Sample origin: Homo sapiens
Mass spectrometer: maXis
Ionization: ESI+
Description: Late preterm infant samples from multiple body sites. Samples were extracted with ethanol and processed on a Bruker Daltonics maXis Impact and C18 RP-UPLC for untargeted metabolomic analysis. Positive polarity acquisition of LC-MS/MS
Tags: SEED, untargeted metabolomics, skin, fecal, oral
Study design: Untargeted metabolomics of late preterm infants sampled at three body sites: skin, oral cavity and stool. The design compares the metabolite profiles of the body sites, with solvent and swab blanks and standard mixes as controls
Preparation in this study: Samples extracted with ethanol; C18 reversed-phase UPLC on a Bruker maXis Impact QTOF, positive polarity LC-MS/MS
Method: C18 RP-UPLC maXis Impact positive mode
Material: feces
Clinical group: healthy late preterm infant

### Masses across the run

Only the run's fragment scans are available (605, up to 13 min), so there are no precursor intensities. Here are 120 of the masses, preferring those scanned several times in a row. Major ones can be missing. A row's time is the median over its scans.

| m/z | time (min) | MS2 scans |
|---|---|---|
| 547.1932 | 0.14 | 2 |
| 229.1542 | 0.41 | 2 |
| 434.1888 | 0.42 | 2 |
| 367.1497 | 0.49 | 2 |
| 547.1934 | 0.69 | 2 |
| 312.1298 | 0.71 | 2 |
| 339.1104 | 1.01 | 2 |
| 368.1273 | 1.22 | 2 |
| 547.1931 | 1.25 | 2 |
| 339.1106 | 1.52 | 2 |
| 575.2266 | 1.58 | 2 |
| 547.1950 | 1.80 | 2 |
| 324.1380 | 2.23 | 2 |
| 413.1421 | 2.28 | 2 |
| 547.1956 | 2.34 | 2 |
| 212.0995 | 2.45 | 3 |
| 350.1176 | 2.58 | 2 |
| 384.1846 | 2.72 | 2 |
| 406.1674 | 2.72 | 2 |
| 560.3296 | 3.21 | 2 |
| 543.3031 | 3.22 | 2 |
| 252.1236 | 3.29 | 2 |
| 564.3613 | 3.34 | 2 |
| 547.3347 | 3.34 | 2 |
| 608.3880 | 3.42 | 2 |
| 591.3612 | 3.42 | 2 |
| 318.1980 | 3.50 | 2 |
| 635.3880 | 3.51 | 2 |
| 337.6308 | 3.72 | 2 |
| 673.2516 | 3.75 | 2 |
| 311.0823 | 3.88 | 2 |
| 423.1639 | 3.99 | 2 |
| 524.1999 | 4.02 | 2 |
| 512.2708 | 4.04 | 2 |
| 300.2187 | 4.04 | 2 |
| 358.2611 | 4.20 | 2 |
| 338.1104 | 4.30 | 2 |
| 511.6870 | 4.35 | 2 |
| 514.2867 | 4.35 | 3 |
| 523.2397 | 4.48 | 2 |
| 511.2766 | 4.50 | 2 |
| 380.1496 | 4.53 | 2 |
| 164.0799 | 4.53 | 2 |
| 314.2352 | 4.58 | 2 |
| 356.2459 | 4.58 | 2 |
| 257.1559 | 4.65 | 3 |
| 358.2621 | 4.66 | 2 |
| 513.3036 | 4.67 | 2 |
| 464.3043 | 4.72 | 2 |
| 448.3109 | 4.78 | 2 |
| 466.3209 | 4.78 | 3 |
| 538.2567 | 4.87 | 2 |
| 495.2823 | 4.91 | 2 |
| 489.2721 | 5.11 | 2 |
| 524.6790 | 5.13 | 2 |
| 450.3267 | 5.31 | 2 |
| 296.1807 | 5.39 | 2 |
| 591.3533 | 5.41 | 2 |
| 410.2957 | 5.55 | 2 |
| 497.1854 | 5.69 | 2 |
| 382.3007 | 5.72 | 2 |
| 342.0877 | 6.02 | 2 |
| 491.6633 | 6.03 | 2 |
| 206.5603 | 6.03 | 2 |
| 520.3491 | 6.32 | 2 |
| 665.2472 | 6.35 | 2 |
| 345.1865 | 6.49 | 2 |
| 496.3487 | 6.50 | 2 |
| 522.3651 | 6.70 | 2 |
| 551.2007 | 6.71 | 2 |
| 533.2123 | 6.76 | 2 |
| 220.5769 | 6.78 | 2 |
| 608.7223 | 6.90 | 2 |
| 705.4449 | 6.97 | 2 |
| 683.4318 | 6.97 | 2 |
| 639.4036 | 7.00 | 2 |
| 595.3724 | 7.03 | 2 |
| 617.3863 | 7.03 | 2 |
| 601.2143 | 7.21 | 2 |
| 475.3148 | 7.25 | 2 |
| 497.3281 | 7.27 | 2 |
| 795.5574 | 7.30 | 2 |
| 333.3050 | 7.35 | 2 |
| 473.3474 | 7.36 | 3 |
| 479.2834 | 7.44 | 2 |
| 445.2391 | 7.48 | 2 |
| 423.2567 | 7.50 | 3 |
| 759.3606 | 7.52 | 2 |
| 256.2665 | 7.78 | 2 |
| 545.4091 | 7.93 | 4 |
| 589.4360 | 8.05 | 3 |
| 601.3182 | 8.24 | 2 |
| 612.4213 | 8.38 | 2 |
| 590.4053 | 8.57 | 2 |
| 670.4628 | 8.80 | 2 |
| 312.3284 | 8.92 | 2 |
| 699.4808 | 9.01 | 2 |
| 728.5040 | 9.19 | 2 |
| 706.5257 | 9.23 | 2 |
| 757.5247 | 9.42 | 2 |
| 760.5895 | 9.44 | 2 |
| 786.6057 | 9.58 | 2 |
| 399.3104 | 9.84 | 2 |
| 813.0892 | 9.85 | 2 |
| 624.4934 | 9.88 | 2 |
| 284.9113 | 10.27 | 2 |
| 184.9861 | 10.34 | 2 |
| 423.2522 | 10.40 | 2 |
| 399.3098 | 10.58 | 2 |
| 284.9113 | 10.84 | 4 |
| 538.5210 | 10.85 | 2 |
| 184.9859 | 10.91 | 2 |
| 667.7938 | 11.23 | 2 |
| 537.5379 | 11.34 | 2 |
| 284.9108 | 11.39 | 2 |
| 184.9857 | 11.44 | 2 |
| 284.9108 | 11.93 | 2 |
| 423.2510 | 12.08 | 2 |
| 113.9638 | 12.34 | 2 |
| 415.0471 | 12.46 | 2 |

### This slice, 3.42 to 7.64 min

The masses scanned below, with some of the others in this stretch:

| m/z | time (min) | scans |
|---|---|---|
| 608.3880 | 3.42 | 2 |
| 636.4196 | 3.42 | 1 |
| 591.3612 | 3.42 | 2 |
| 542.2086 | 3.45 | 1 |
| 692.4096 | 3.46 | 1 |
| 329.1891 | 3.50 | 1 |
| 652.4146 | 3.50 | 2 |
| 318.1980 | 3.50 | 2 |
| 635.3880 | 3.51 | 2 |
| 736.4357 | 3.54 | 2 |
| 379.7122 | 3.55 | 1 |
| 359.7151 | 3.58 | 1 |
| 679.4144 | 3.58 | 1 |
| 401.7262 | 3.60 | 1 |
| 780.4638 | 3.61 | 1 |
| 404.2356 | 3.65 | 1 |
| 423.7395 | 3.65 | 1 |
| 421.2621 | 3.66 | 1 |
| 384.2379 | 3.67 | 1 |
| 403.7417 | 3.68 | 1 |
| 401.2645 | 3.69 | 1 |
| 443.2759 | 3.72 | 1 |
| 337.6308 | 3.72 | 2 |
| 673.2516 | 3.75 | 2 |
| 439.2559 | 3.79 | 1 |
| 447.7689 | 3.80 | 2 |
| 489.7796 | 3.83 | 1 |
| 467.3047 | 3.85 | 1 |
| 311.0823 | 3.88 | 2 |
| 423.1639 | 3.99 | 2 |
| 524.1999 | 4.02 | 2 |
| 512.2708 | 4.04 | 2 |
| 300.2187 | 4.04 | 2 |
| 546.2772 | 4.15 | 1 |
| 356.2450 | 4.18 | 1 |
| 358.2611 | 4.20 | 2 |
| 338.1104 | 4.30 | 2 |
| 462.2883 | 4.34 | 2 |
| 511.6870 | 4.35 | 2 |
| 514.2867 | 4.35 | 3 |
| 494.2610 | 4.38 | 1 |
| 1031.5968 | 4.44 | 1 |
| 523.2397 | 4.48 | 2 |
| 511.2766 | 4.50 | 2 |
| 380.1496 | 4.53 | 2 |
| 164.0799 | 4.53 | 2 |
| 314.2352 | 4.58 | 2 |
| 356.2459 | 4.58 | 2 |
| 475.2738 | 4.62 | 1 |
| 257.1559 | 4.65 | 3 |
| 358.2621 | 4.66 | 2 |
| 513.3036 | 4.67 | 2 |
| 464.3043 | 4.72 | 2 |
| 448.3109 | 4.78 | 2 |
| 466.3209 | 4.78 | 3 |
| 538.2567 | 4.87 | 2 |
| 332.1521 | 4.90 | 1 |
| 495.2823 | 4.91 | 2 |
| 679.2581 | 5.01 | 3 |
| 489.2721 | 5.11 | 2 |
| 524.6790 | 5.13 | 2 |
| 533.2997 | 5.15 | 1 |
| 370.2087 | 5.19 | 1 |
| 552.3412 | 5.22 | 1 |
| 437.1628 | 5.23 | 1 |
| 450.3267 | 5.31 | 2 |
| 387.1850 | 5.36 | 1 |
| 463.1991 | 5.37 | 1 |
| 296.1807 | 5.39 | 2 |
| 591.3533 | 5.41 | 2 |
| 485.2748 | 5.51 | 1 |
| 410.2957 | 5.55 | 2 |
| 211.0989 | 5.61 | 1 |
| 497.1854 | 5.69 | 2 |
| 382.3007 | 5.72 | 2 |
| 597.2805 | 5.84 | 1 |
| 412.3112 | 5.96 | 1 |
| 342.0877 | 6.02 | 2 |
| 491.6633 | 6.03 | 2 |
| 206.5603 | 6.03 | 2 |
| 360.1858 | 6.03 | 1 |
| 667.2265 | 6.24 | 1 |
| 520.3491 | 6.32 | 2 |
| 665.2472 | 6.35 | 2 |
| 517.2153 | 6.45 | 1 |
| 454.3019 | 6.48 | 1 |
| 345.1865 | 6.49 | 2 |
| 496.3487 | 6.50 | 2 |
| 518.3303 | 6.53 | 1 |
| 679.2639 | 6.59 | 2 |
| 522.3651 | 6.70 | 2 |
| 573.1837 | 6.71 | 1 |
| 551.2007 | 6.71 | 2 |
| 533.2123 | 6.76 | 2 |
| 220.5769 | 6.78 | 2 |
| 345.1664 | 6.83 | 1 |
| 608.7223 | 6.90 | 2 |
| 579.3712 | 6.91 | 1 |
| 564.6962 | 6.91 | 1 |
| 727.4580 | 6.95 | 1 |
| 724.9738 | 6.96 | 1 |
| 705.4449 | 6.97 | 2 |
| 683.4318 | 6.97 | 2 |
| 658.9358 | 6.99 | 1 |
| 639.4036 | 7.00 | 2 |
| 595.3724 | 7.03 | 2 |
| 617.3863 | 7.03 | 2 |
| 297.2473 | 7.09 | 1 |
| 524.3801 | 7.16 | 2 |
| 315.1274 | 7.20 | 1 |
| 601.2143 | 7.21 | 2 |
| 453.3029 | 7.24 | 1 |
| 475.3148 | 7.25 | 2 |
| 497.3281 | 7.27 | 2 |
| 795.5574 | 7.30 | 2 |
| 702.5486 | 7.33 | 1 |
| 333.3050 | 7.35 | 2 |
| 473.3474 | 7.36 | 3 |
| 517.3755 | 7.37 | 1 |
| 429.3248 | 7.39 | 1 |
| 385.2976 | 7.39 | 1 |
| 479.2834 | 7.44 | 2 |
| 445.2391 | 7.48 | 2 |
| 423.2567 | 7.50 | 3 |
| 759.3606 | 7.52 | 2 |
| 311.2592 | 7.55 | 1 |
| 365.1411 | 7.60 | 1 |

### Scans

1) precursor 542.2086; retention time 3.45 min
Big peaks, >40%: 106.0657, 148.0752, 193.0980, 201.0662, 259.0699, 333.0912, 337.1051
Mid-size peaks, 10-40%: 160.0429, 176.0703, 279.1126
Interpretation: C26H32N5O6S+; most likely C26H31N5O6S as [M+H]+. No structure assigned. Estimated probability 0.70.
Annotated peaks: 106.0657 = C7H8N+ | 160.0429 = C6H10NO2S+ | 193.0980 = C10H13N2O2+

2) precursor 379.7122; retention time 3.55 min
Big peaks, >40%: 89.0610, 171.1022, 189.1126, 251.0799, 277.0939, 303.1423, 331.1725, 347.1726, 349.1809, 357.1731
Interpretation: Fragments with one fitting formula: 89.0610 C4H9O2+. Commonly read as 89.0610 (polyethylene glycol unit), though other structures fit.

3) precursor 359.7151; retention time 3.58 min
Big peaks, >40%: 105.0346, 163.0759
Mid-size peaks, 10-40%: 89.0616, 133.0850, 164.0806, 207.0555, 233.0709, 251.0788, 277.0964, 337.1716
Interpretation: Fragments with one fitting formula: 89.0616 C4H9O2+. Commonly read as 89.0616 (polyethylene glycol unit), though other structures fit.

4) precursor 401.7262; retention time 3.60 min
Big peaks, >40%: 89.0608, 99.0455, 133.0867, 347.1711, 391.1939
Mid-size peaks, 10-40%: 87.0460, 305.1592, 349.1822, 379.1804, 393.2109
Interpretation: Fragments with one fitting formula: 89.0608 C4H9O2+, 87.0460 C4H7O2+. Commonly read as 89.0608 (polyethylene glycol unit), though other structures fit.

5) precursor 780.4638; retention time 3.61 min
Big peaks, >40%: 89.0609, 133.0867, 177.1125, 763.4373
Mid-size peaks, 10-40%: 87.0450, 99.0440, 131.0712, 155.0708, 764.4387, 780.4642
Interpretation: Losses from the precursor: NH3 to 763.4373. Fragments with one fitting formula: 89.0609 C4H9O2+, 87.0450 C4H7O2+. Commonly read as 89.0609 (polyethylene glycol unit), though other structures fit.

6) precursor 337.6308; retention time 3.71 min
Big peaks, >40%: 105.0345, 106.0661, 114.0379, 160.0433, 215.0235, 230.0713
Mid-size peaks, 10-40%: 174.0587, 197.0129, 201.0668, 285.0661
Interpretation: Fragments with one fitting formula: 106.0661 C7H8N+.

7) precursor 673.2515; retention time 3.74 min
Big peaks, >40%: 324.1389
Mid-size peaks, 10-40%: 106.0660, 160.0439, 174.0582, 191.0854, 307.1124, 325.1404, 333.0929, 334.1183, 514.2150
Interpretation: Tentatively CC1(C)SC(CNC(=O)C(NC(=O)C(NC(=O)C(N)c2ccccc2)C2NC(C(=O)O)C(C)(C)S2)c2ccccc2)NC1C(=O)O or a related isomer (C31H40N6O7S2, [M+H]+). Estimated probability 0.52. Likely class: Carboxylic acids and derivatives.
Annotated peaks: 106.0660 = C7H8N+ | 160.0439 = C6H10NO2S+ | 174.0582 = C7H12NO2S+
Structure candidates for C31H40N6O7S2 [M+H]+, most likely first: CC1(C)SC(CNC(=O)C(NC(=O)C(NC(=O)C(N)c2ccccc2)C2NC(C(=O)O)C(C)(C)S2)c2ccccc2)NC1C(=O)O: 0.41 | not listed: 0.59

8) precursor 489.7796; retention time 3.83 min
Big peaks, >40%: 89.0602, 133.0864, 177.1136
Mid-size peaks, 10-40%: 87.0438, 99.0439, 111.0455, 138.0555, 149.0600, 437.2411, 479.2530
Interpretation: Fragments with one fitting formula: 89.0602 C4H9O2+, 87.0438 C4H7O2+. Commonly read as 89.0602 (polyethylene glycol unit), though other structures fit.

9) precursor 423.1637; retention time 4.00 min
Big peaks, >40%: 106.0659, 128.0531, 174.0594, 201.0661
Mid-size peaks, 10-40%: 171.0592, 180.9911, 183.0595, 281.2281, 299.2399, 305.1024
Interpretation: Fragments with one fitting formula: 106.0659 C7H8N+.

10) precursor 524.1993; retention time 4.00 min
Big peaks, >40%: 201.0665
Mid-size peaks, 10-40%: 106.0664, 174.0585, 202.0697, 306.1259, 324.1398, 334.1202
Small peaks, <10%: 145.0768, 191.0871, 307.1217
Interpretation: C26H30N5O5S+; most likely C26H29N5O5S as [M+H]+. No structure assigned. Estimated probability 0.75.
Annotated peaks: 106.0664 = C7H8N+ | 145.0768 = C9H9N2+ | 174.0585 = C7H12NO2S+

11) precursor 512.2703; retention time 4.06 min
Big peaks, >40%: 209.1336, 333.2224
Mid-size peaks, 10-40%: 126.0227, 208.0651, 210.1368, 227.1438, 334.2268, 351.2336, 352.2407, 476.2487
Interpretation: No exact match. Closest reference: Taurocholic acid, CC(CCC(=O)NCCS(=O)(=O)O)C1CCC2C3C(O)CC4CC(O)CCC4(C)C3CC(O)C12C ([M+H-H2O]+ 498.2884), shifted by +13.9793 (+O -H2). (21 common, 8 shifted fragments) Ion formula C26H42NO7S+. The formula is firmer than the structure.
Annotated peaks: 126.0227 = C2H8NO3S+ | 208.0651 = C7H14NO4S+ | 209.1336 = C16H17+ | 227.1438 = C16H19O+ | 333.2224 = C24H29O+ | 476.2487 = C26H38NO5S+ loss of 2 H2O

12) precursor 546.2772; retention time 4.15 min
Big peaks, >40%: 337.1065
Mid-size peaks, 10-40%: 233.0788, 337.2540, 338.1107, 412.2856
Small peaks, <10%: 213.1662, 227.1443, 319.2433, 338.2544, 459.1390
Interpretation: Best ion formula, uncertain: C26H44NO9S+. Much of the strong signal is not assigned to this ion.

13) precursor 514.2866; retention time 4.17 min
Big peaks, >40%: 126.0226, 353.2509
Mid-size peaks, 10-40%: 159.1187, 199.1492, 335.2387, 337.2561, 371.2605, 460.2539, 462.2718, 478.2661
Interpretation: C26H44NO7S+; most likely C26H43NO7S as [M+H]+. No structure assigned. Estimated probability 0.82. Likely class: Steroids and steroid derivatives.
Annotated peaks: 126.0226 = C2H8NO3S+ | 159.1187 = C12H15+ | 199.1492 = C15H19+ | 460.2539 = C26H38NO4S+ loss of 3 H2O | 478.2661 = C26H40NO5S+ loss of 2 H2O
Structure candidates for C26H43NO7S [M+H]+, most likely first: CC(CCC(=O)NCCS(=O)(=O)O)C1CCC2C3C(OO)C=C4CC(O)CCC4(C)C3CCC12C (in silico): 0.07 | CC(CCC(=O)NCCS(=O)(=O)O)C1CCC2C3C(=O)C(O)C4CC(O)CCC4(C)C3CCC12C (in silico): 0.05 | 7-oxo-taurodeoxycholate, CC(CCC(=O)NCCS(=O)(=O)O)C1CCC2C3C(=O)CC4CC(O)CCC4(C)C3CC(O)C12C: 0.05 | not listed: 0.83

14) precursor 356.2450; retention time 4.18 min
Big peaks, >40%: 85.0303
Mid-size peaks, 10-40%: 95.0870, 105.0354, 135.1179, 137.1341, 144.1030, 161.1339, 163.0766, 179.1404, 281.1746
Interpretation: [M+H]+ of CAR 12:2;O, C19H33NO5 (rule-based lipid annotation). The places of the oxygens and of any double bond are not determined.
Annotated peaks: 85.0303 = C4H5O2+ | 95.0870 = C7H11+ | 105.0354 = C7H5O+ | 135.1179 = C10H15+ | 137.1341 = C10H17+ | 144.1030 = C7H14NO2+ | 161.1339 = C12H17+ | 163.0766 = C10H11O2+ | 281.1746 = C16H25O4+ loss of C3H9NO

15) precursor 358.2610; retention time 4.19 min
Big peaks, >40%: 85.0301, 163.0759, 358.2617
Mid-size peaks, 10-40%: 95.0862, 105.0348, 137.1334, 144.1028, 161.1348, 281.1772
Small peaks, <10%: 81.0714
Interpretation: [M+H]+ of CAR 12:1;O, C19H35NO5 (rule-based lipid annotation).
Annotated peaks: 81.0714 = C6H9+ | 85.0301 = C4H5O2+ | 95.0862 = C7H11+ | 105.0348 = C7H5O+ | 137.1334 = C10H17+ | 144.1028 = C7H14NO2+ | 161.1348 = C12H17+ | 163.0759 = C10H11O2+ | 281.1772 = C16H25O4+ | 358.2617 = C19H36NO5+ precursor

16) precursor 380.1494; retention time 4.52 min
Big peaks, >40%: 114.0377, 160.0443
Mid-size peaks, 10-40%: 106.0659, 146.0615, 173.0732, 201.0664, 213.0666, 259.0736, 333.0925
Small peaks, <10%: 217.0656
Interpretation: Ranked ion formulas (unconfirmed): C14H26N3O7S+ 0.09.

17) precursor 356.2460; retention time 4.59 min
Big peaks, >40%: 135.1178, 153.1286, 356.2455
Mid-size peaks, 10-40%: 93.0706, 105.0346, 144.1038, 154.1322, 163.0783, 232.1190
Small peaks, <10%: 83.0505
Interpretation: C19H34NO5+; most likely C19H33NO5 as [M+H]+. No structure assigned. A better scan would help confirm this. Estimated probability 0.80.
Annotated peaks: 83.0505 = C5H7O+ | 93.0706 = C7H9+ | 105.0346 = C7H5O+ | 135.1178 = C10H15+ | 144.1038 = C7H14NO2+ | 153.1286 = C10H17O+ | 232.1190 = C10H18NO5+ | 356.2455 = C19H34NO5+ precursor

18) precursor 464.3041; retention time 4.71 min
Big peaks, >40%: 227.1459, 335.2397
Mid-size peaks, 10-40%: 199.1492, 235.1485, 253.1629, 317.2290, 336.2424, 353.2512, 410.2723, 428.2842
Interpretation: C26H42NO6+; most likely C26H41NO6 as [M+H]+. No structure assigned. Estimated probability 0.92. Likely class: Steroids and steroid derivatives.
Annotated peaks: 199.1492 = C15H19+ | 227.1459 = C16H19O+ | 235.1485 = C18H19+ | 317.2290 = C24H29+ | 335.2397 = C24H31O+ | 353.2512 = C24H33O2+ | 410.2723 = C26H36NO3+ loss of 3 H2O | 428.2842 = C26H38NO4+ loss of 2 H2O
Structure candidates for C26H41NO6 [M+H]+, most likely first: 7-oxo-glycodeoxycholate, CC(CCC(=O)NCC(=O)O)C1CCC2C3C(=O)CC4CC(O)CCC4(C)C3CC(O)C12C: 0.49 | not listed: 0.51

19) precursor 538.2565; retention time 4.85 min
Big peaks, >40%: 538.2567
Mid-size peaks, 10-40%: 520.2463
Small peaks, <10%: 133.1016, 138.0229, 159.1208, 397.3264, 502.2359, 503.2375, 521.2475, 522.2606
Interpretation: Losses from the precursor: H2O to 520.2463, 2 H2O to 502.2359.

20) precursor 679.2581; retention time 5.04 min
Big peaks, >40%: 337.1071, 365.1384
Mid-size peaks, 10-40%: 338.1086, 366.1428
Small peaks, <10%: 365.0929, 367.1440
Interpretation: Ranked ion formulas (unconfirmed): C28H43N2O17+ 0.11; C31H44NaO15+ 0.10.

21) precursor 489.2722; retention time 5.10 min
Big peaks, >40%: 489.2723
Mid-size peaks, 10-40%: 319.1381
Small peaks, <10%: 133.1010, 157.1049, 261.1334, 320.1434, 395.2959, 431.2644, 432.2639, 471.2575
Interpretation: C22H42NaO10+; most likely C22H42O10 as [M+Na]+. No structure assigned. Estimated probability 0.75.
Annotated peaks: 471.2575 = C22H40NaO9+ loss of H2O | 489.2723 = C22H42NaO10+ precursor

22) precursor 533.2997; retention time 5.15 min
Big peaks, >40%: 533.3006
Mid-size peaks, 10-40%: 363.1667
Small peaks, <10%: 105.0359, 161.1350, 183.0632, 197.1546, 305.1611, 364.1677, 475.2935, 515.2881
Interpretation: C24H46NaO11+; most likely C24H46O11 as [M+Na]+. No structure assigned. A better scan would help confirm this. Estimated probability 0.73.
Annotated peaks: 161.1350 = C12H17+ | 183.0632 = C7H12NaO4+ | 197.1546 = C12H21O2+ | 515.2881 = C24H44NaO10+ loss of H2O | 533.3006 = C24H46NaO11+ precursor

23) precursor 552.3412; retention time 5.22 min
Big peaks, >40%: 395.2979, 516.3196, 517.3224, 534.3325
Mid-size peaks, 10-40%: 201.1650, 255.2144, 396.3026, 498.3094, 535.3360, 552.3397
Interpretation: Best ion formula, uncertain: C30H50NO6S+. A better scan would help confirm this. Estimated probability 0.82.
Annotated peaks: 201.1650 = C15H21+ | 498.3094 = C30H44NO3S+ loss of 3 H2O | 516.3196 = C30H46NO4S+ loss of 2 H2O | 534.3325 = C30H48NO5S+ loss of H2O | 552.3397 = C30H50NO6S+ precursor

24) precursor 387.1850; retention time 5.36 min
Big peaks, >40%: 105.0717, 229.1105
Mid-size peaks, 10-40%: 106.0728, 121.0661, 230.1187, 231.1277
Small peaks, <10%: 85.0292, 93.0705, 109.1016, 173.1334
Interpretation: Best ion formula, uncertain: C22H27O6+. A better scan would help confirm this. Estimated probability 0.71.
Annotated peaks: 85.0292 = C4H5O2+ | 93.0705 = C7H9+ | 105.0717 = C8H9+ | 109.1016 = C8H13+ | 121.0661 = C8H9O+ | 173.1334 = C13H17+ | 229.1105 = C11H17O5+
Structure candidates for C22H26O6 [M+H]+, most likely first: Cc1ccc(C2OC3COC(c4ccc(C)cc4)OC3C(C(O)CO)O2)cc1: 0.27 | Cc1cccc(C2OC3COC(c4cccc(C)c4)OC3C(C(O)CO)O2)c1: 0.05 | Cc1ccc(C2OC3COC(c4ccccc4C)OC3C(C(O)CO)O2)cc1: 0.04 | not listed: 0.64

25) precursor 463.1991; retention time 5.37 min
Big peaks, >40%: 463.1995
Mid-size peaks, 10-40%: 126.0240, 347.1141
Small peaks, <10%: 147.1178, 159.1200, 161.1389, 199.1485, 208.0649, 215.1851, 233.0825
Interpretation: Best ion formula, uncertain: C22H32NaO9+. A better scan would help confirm this. Estimated probability 0.76.
Annotated peaks: 147.1178 = C11H15+ | 233.0825 = C13H13O4+ | 347.1141 = C16H20NaO7+ | 463.1995 = C22H32NaO9+ precursor

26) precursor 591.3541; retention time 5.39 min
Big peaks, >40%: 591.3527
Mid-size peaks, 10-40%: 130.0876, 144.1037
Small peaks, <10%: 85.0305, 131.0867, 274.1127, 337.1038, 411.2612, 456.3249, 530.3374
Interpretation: C32H51N2O6S+; most likely C32H50N2O6S as [M+H]+. No structure assigned. Estimated probability 0.75.
Annotated peaks: 85.0305 = C4H5O2+ | 130.0876 = C6H12NO2+ | 131.0867 = C10H11+ | 144.1037 = C7H14NO2+ | 274.1127 = C12H20NO4S+ | 591.3527 = C32H51N2O6S+ precursor

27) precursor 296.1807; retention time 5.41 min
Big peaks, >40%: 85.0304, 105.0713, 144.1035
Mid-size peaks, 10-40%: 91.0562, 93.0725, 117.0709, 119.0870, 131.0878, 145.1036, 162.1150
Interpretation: Fragments with one fitting formula: 117.0709 C9H9+, 85.0304 C4H5O2+.

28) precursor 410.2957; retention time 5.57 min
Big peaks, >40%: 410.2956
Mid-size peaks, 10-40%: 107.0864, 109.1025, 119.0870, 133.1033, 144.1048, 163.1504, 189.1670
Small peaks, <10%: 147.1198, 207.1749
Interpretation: C23H40NO5+; most likely C23H39NO5 as [M+H]+. No structure assigned. Estimated probability 0.79.
Annotated peaks: 107.0864 = C8H11+ | 109.1025 = C8H13+ | 119.0870 = C9H11+ | 133.1033 = C10H13+ | 163.1504 = C12H19+ | 207.1749 = C14H23O+ | 410.2956 = C23H40NO5+ precursor

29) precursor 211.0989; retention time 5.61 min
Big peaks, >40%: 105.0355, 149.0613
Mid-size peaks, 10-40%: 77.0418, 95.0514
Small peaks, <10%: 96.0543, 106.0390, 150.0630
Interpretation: [M+H]+ of C11H14O4, probably 2-(2-Hydroxyethoxy)ethyl benzoate, O=C(OCCOCCO)c1ccccc1. Estimated probability 0.75. Likely class: Benzene and substituted derivatives.
Annotated peaks: 105.0355 = C7H5O+ benzoyl | 149.0613 = C9H9O2+ loss of C2H6O2
Structure candidates for C11H14O4 [M+H]+, most likely first: 2-(2-Hydroxyethoxy)ethyl benzoate, O=C(OCCOCCO)c1ccccc1: 0.75 | not listed: 0.25

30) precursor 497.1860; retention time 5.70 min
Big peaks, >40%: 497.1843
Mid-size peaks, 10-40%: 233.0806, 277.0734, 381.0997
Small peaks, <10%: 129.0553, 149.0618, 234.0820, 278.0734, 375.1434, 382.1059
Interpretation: C25H30NaO9+; most likely C25H30O9 as [M+Na]+. No structure assigned. Estimated probability 0.89. Likely class: Benzene and substituted derivatives.
Annotated peaks: 129.0553 = C6H9O3+ | 149.0618 = C9H9O2+ | 277.0734 = C14H13O6+ | 381.0997 = C19H18NaO7+ | 497.1843 = C25H30NaO9+ precursor

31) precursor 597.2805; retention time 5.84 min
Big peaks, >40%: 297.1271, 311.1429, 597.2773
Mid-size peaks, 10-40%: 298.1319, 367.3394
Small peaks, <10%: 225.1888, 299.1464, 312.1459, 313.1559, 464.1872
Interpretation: C34H37N4O6+; most likely C34H36N4O6 as [M+H]+. No structure assigned. Estimated probability 0.85.
Annotated peaks: 299.1464 = C22H19O+ | 313.1559 = C18H21N2O3+ | 597.2773 = C34H37N4O6+ precursor

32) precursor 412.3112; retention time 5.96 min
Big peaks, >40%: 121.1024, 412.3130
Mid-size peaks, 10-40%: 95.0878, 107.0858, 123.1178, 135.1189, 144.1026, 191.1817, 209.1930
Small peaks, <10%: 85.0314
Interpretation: Ranked ion formulas (unconfirmed): C23H42NO5+ 0.10. Fragments with one fitting formula: 135.1189 C10H15+, 123.1178 C9H15+, 121.1024 C9H13+.

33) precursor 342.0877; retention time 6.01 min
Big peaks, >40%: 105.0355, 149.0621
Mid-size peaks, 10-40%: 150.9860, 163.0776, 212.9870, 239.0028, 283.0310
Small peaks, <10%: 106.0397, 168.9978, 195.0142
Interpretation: No annotation.

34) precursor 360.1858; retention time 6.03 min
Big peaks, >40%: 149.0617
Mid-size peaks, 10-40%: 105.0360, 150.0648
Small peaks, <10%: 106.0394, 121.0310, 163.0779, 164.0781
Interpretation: Best ion formula, uncertain: C20H26NO5+. A better scan would help confirm this. Estimated probability 0.88.
Annotated peaks: 149.0617 = C9H9O2+ | 163.0779 = C10H11O2+

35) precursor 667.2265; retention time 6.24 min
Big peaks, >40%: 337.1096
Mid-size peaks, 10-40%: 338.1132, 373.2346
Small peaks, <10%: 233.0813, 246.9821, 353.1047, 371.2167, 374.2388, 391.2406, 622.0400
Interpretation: Ranked ion formulas (unconfirmed): C35H41O9P2+ 0.18.

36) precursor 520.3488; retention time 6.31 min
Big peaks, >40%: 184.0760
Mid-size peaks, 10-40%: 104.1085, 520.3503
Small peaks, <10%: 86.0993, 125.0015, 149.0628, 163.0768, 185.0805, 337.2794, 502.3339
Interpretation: C26H51NO7P+; most likely C26H50NO7P as [M+H]+. No structure assigned. Estimated probability 0.98. Likely class: Glycerophospholipids.
Annotated peaks: 104.1085 = C5H14NO+ | 125.0015 = C2H6O4P+ | 502.3339 = C26H49NO6P+ loss of H2O

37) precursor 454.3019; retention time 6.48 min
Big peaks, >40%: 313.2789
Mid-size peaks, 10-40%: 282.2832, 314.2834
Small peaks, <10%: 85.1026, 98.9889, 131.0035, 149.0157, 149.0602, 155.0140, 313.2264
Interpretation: Ranked ion formulas (unconfirmed): C25H44NO4S+ 0.19.

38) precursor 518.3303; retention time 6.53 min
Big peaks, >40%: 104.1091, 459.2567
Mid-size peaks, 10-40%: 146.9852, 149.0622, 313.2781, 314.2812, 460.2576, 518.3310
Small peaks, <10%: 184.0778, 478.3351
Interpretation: Ion formula C24H50NNaO7P+; adduct and structure open. Estimated probability 1.00. Likely class: Glycerophospholipids.
Annotated peaks: 104.1091 = C5H14NO+ | 146.9852 = C4H4O4P+ | 149.0622 = C9H9O2+ | 184.0778 = C12H10NO+ | 478.3351 = C24H49NO6P+ loss of HNaO

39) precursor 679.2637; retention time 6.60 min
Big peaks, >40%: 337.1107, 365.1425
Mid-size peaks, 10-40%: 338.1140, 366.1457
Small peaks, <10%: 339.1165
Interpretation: Ranked ion formulas (unconfirmed): C33H43O15+ 0.36.

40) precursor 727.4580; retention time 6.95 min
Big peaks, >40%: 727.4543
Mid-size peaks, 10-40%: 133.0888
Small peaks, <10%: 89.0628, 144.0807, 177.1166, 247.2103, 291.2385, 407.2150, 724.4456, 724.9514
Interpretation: No confident match or formula.

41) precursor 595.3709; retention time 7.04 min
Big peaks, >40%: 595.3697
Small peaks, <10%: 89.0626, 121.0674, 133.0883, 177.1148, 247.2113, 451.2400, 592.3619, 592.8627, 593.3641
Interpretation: No confident match or formula.

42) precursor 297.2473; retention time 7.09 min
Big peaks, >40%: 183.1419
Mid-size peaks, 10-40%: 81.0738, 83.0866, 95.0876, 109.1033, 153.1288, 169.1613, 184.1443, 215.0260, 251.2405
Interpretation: Losses from the precursor: CH2O2 to 251.2405. Fragments with one fitting formula: 169.1613 C11H21O+, 109.1033 C8H13+, 95.0876 C7H11+, 83.0866 C6H11+.

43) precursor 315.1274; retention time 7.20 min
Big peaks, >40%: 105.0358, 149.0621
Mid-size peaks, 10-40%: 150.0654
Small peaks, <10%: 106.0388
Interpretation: Likely Diethylene glycol dibenzoate, O=C(OCCOCCOC(=O)c1ccccc1)c1ccccc1 or a close isomer (C18H18O5, [M+H]+). Estimated probability 0.89.
Annotated peaks: 149.0621 = C9H9O2+
Structure candidates for C18H18O5 [M+H]+, most likely first: Diethylene glycol dibenzoate, O=C(OCCOCCOC(=O)c1ccccc1)c1ccccc1: 0.45 | not listed: 0.55

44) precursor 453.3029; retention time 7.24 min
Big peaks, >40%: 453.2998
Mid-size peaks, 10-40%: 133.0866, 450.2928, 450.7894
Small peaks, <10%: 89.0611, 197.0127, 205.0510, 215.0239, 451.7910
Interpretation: Best ion formula, uncertain: C27H42NaO4+. Another ion of the same compound would help confirm this.

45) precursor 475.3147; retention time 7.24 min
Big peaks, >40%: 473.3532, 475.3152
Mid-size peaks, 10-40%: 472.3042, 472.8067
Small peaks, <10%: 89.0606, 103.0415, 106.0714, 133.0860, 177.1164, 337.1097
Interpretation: Best ion formula, uncertain: C27H43N2O5+. This spectrum alone may not be enough to confirm it.

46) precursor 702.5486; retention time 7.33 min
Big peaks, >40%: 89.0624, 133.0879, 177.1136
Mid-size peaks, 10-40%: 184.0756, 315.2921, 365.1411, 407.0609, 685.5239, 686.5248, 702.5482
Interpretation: Losses from the precursor: NH3 to 685.5239.

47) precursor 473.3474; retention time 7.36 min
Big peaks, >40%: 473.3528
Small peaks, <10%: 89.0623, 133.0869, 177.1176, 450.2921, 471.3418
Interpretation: Best ion formula, uncertain: C24H50NaO7+. A better scan would help confirm this.

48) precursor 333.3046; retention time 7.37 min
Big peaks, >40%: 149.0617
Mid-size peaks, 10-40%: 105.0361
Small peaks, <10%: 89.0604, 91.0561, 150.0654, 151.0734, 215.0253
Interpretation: Ion formula C19H41O4+; adduct and structure open. A better scan would help confirm this. Much of the strong signal is not assigned to this ion.

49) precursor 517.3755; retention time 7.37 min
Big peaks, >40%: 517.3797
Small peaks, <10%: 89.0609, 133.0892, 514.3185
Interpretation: Ion formula C26H54NaO8+; adduct and structure open. Another ion of the same compound would help confirm this.

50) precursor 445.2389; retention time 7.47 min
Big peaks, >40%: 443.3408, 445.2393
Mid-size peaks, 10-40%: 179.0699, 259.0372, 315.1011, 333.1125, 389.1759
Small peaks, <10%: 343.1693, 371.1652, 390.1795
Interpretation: Best ion formula, uncertain: C20H39NaO7P+. A better scan would help confirm this. Estimated probability 0.64.
Annotated peaks: 259.0372 = C8H13NaO6P+ | 315.1011 = C12H21NaO6P+ | 333.1125 = C12H23NaO7P+ | 371.1652 = C16H29NaO6P+ loss of C4H10O | 389.1759 = C16H31NaO7P+ loss of C4H8 | 445.2393 = C20H39NaO7P+ precursor
Structure candidates for C20H39O7P [M+Na]+, most likely first: dibutyl 2-dibutoxyphosphorylbutanedioate, CCCCOC(=O)CC(C(=O)OCCCC)P(=O)(OCCCC)OCCCC: 0.35 | not listed: 0.65

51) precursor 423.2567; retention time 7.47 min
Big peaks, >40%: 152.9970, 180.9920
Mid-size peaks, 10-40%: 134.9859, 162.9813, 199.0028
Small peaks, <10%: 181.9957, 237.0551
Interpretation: C20H40O7P+; most likely C20H39O7P as [M+H]+. No structure assigned. A better scan would help confirm this. Estimated probability 0.78.
Annotated peaks: 134.9859 = C3H4O4P+ | 152.9970 = C3H6O5P+ | 162.9813 = C4H4O5P+ | 180.9920 = C4H6O6P+ | 237.0551 = C8H14O6P+
Structure candidates for C20H39O7P [M+H]+, most likely first: dibutyl 2-dibutoxyphosphorylbutanedioate, CCCCOC(=O)CC(C(=O)OCCCC)P(=O)(OCCCC)OCCCC: 0.45 | not listed: 0.55

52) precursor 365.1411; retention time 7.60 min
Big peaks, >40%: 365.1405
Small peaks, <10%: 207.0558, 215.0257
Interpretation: Best ion formula, uncertain: C20H22NaO5+. A better scan would help confirm this.

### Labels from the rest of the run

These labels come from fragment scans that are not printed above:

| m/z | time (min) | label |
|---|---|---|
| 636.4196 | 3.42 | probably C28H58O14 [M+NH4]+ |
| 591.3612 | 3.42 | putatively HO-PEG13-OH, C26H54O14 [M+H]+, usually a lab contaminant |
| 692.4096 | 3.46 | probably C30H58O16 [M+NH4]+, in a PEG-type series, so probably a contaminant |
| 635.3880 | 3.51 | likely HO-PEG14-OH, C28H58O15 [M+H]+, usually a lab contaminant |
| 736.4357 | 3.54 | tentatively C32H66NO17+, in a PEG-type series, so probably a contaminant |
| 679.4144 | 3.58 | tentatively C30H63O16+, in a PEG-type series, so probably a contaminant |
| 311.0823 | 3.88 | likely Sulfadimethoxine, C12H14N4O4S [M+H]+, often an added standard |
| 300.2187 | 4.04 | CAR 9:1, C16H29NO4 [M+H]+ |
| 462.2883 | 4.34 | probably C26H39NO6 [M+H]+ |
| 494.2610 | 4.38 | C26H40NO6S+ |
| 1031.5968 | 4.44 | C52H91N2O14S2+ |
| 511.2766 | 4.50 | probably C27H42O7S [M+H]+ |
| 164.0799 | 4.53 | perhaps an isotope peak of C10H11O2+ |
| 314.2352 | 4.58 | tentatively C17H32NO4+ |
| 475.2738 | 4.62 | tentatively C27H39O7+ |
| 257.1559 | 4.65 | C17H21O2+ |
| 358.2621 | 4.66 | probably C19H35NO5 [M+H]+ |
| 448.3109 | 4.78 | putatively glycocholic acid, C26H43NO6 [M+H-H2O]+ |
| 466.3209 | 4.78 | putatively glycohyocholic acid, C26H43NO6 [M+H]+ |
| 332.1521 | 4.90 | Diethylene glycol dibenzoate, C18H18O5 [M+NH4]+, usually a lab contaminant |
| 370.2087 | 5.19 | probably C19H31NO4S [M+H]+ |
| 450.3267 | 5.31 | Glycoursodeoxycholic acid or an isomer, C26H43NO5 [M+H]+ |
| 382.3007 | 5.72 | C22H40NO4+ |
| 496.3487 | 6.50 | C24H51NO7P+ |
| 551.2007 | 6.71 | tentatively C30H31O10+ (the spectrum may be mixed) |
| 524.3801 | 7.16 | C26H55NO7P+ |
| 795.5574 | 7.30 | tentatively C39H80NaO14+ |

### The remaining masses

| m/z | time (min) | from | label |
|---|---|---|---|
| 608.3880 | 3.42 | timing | probably [M+NH4]+ of the molecule that gives 591.3612 (putatively HO-PEG13-OH), usually a lab contaminant |
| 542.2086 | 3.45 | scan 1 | probably C26H31N5O6S [M+H]+ |
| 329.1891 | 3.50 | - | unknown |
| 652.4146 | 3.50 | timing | probably [M+NH4]+ of the molecule that gives 635.3880 (likely HO-PEG14-OH), usually a lab contaminant |
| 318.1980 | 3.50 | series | likely a PEG-type polymer or detergent, in a series 44.026 Da apart in neutral mass |
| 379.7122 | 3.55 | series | likely a PEG-type polymer or detergent, in a series 44.026 Da apart in neutral mass |
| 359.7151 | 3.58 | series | likely a PEG-type polymer or detergent, in a series 44.026 Da apart in neutral mass |
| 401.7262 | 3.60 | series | likely a PEG-type polymer or detergent, in a series 44.026 Da apart in neutral mass |
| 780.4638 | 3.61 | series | likely a PEG-type polymer or detergent, in a series 44.026 Da apart in neutral mass |
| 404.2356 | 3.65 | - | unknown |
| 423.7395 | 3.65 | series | likely a PEG-type polymer or detergent, in a series 44.026 Da apart in neutral mass |
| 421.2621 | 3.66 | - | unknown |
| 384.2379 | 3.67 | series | likely a PEG-type polymer or detergent, in a series 44.026 Da apart in neutral mass |
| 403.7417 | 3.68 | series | likely a PEG-type polymer or detergent, in a series 44.026 Da apart in neutral mass |
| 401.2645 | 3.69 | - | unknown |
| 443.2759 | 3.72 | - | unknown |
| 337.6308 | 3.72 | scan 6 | unknown |
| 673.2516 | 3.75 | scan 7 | tentatively CC1(C)SC(CNC(=O)C(NC(=O)C(NC(=O)C(N)c2ccccc2)C2NC(C(=O)O)C(C)(C)S2)c2ccccc2)NC1C(=O)O or an isomer, C31H40N6O7S2 [M+H]+ |
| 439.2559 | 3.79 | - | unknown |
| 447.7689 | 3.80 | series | likely a PEG-type polymer or detergent, in a series 44.026 Da apart in neutral mass |
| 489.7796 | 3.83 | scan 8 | unknown |
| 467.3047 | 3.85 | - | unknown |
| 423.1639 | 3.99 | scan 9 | unknown |
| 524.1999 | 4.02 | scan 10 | probably C26H29N5O5S [M+H]+ |
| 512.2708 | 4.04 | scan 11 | C26H42NO7S+ |
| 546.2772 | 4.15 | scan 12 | tentatively C26H44NO9S+ (the spectrum may be mixed) |
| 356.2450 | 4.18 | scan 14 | CAR 12:2;O, C19H33NO5 [M+H]+ |
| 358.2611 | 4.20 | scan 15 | CAR 12:1;O, C19H35NO5 [M+H]+ |
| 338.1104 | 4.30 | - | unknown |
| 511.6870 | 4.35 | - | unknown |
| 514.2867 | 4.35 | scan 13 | probably C26H43NO7S [M+H]+ |
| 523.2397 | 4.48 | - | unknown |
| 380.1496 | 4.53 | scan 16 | unknown |
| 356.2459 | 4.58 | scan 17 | probably C19H33NO5 [M+H]+ |
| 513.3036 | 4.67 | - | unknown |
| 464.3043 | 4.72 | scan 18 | probably C26H41NO6 [M+H]+ |
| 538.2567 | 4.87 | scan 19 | unknown |
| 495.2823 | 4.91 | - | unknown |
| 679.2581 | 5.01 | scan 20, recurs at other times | unknown (perhaps background, or a peak's tail) |
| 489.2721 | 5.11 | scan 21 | probably C22H42O10 [M+Na]+ |
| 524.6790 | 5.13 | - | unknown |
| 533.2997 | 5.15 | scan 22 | probably C24H46O11 [M+Na]+ |
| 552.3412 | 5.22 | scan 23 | tentatively C30H50NO6S+ |
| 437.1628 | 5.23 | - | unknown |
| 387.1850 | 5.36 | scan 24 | tentatively C22H27O6+ |
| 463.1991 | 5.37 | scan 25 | tentatively C22H32NaO9+ |
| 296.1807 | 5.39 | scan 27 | unknown |
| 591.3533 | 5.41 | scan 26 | probably C32H50N2O6S [M+H]+ |
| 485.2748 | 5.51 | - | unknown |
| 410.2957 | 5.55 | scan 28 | probably C23H39NO5 [M+H]+ |
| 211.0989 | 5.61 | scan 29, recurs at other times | likely 2-(2-Hydroxyethoxy)ethyl benzoate, C11H14O4 [M+H]+, usually a lab contaminant (perhaps background, or a peak's tail) |
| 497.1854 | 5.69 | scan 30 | probably C25H30O9 [M+Na]+ |
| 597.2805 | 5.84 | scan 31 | probably C34H36N4O6 [M+H]+ |
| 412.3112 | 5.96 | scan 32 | unknown |
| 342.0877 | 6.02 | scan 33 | unknown |
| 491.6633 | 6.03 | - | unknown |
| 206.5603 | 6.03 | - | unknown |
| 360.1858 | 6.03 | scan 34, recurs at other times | tentatively C20H26NO5+ (perhaps background, or a peak's tail) |
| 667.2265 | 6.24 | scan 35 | unknown |
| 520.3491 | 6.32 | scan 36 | probably C26H50NO7P [M+H]+ |
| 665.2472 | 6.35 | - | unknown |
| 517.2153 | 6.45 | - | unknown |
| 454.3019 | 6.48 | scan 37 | unknown |
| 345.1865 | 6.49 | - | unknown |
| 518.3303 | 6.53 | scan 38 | C24H50NNaO7P+ |
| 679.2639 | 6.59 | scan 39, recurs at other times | unknown (perhaps background, or a peak's tail) |
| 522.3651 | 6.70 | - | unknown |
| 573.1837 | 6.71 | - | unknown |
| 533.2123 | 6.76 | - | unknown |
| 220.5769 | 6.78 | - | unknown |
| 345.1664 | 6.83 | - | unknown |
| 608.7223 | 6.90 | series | likely a PEG-type polymer or detergent, in a series 44.026 Da apart in neutral mass |
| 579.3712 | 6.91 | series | likely a PEG-type polymer or detergent, in a series 44.026 Da apart in neutral mass |
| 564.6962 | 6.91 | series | likely a PEG-type polymer or detergent, in a series 44.026 Da apart in neutral mass |
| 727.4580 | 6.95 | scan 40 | unknown |
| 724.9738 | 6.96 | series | likely a PEG-type polymer or detergent, in a series 44.026 Da apart in neutral mass |
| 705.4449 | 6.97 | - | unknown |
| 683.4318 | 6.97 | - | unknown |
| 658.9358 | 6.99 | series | likely a PEG-type polymer or detergent, in a series 44.026 Da apart in neutral mass |
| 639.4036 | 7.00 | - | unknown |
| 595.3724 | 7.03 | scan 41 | unknown |
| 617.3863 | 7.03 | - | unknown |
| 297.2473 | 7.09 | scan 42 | unknown |
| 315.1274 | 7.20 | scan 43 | likely Diethylene glycol dibenzoate or an isomer, C18H18O5 [M+H]+, usually a lab contaminant |
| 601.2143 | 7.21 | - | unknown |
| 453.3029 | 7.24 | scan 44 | tentatively C27H42NaO4+ |
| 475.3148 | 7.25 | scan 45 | tentatively C27H43N2O5+ |
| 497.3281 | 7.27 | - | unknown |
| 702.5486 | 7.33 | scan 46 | unknown |
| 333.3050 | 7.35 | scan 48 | probably C19H41O4+ (the spectrum may be mixed) |
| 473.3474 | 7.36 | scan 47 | tentatively C24H50NaO7+ |
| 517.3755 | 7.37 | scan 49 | probably C26H54NaO8+ |
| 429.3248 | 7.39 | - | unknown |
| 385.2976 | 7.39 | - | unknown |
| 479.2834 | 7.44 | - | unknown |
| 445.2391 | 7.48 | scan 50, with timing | probably [M+Na]+ of the molecule that gives 423.2567 (C20H39O7P) |
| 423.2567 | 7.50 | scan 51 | probably C20H39O7P [M+H]+ |
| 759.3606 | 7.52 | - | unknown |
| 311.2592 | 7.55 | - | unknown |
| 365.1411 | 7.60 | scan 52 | tentatively C20H22NaO5+ |

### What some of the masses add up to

- At 3.42 min, 2 masses probably come from one molecule, putatively HO-PEG13-OH (C26H54O14), usually a lab contaminant: 591.3612 [M+H]+ and 608.3880 [M+NH4]+.
- At 3.51 min, 2 masses probably come from one molecule, likely HO-PEG14-OH (C28H58O15), usually a lab contaminant: 635.3880 [M+H]+ and 652.4146 [M+NH4]+.
- At 7.50 min, 2 masses probably come from one molecule, C20H39O7P: 423.2567 [M+H]+ and 445.2391 [M+Na]+.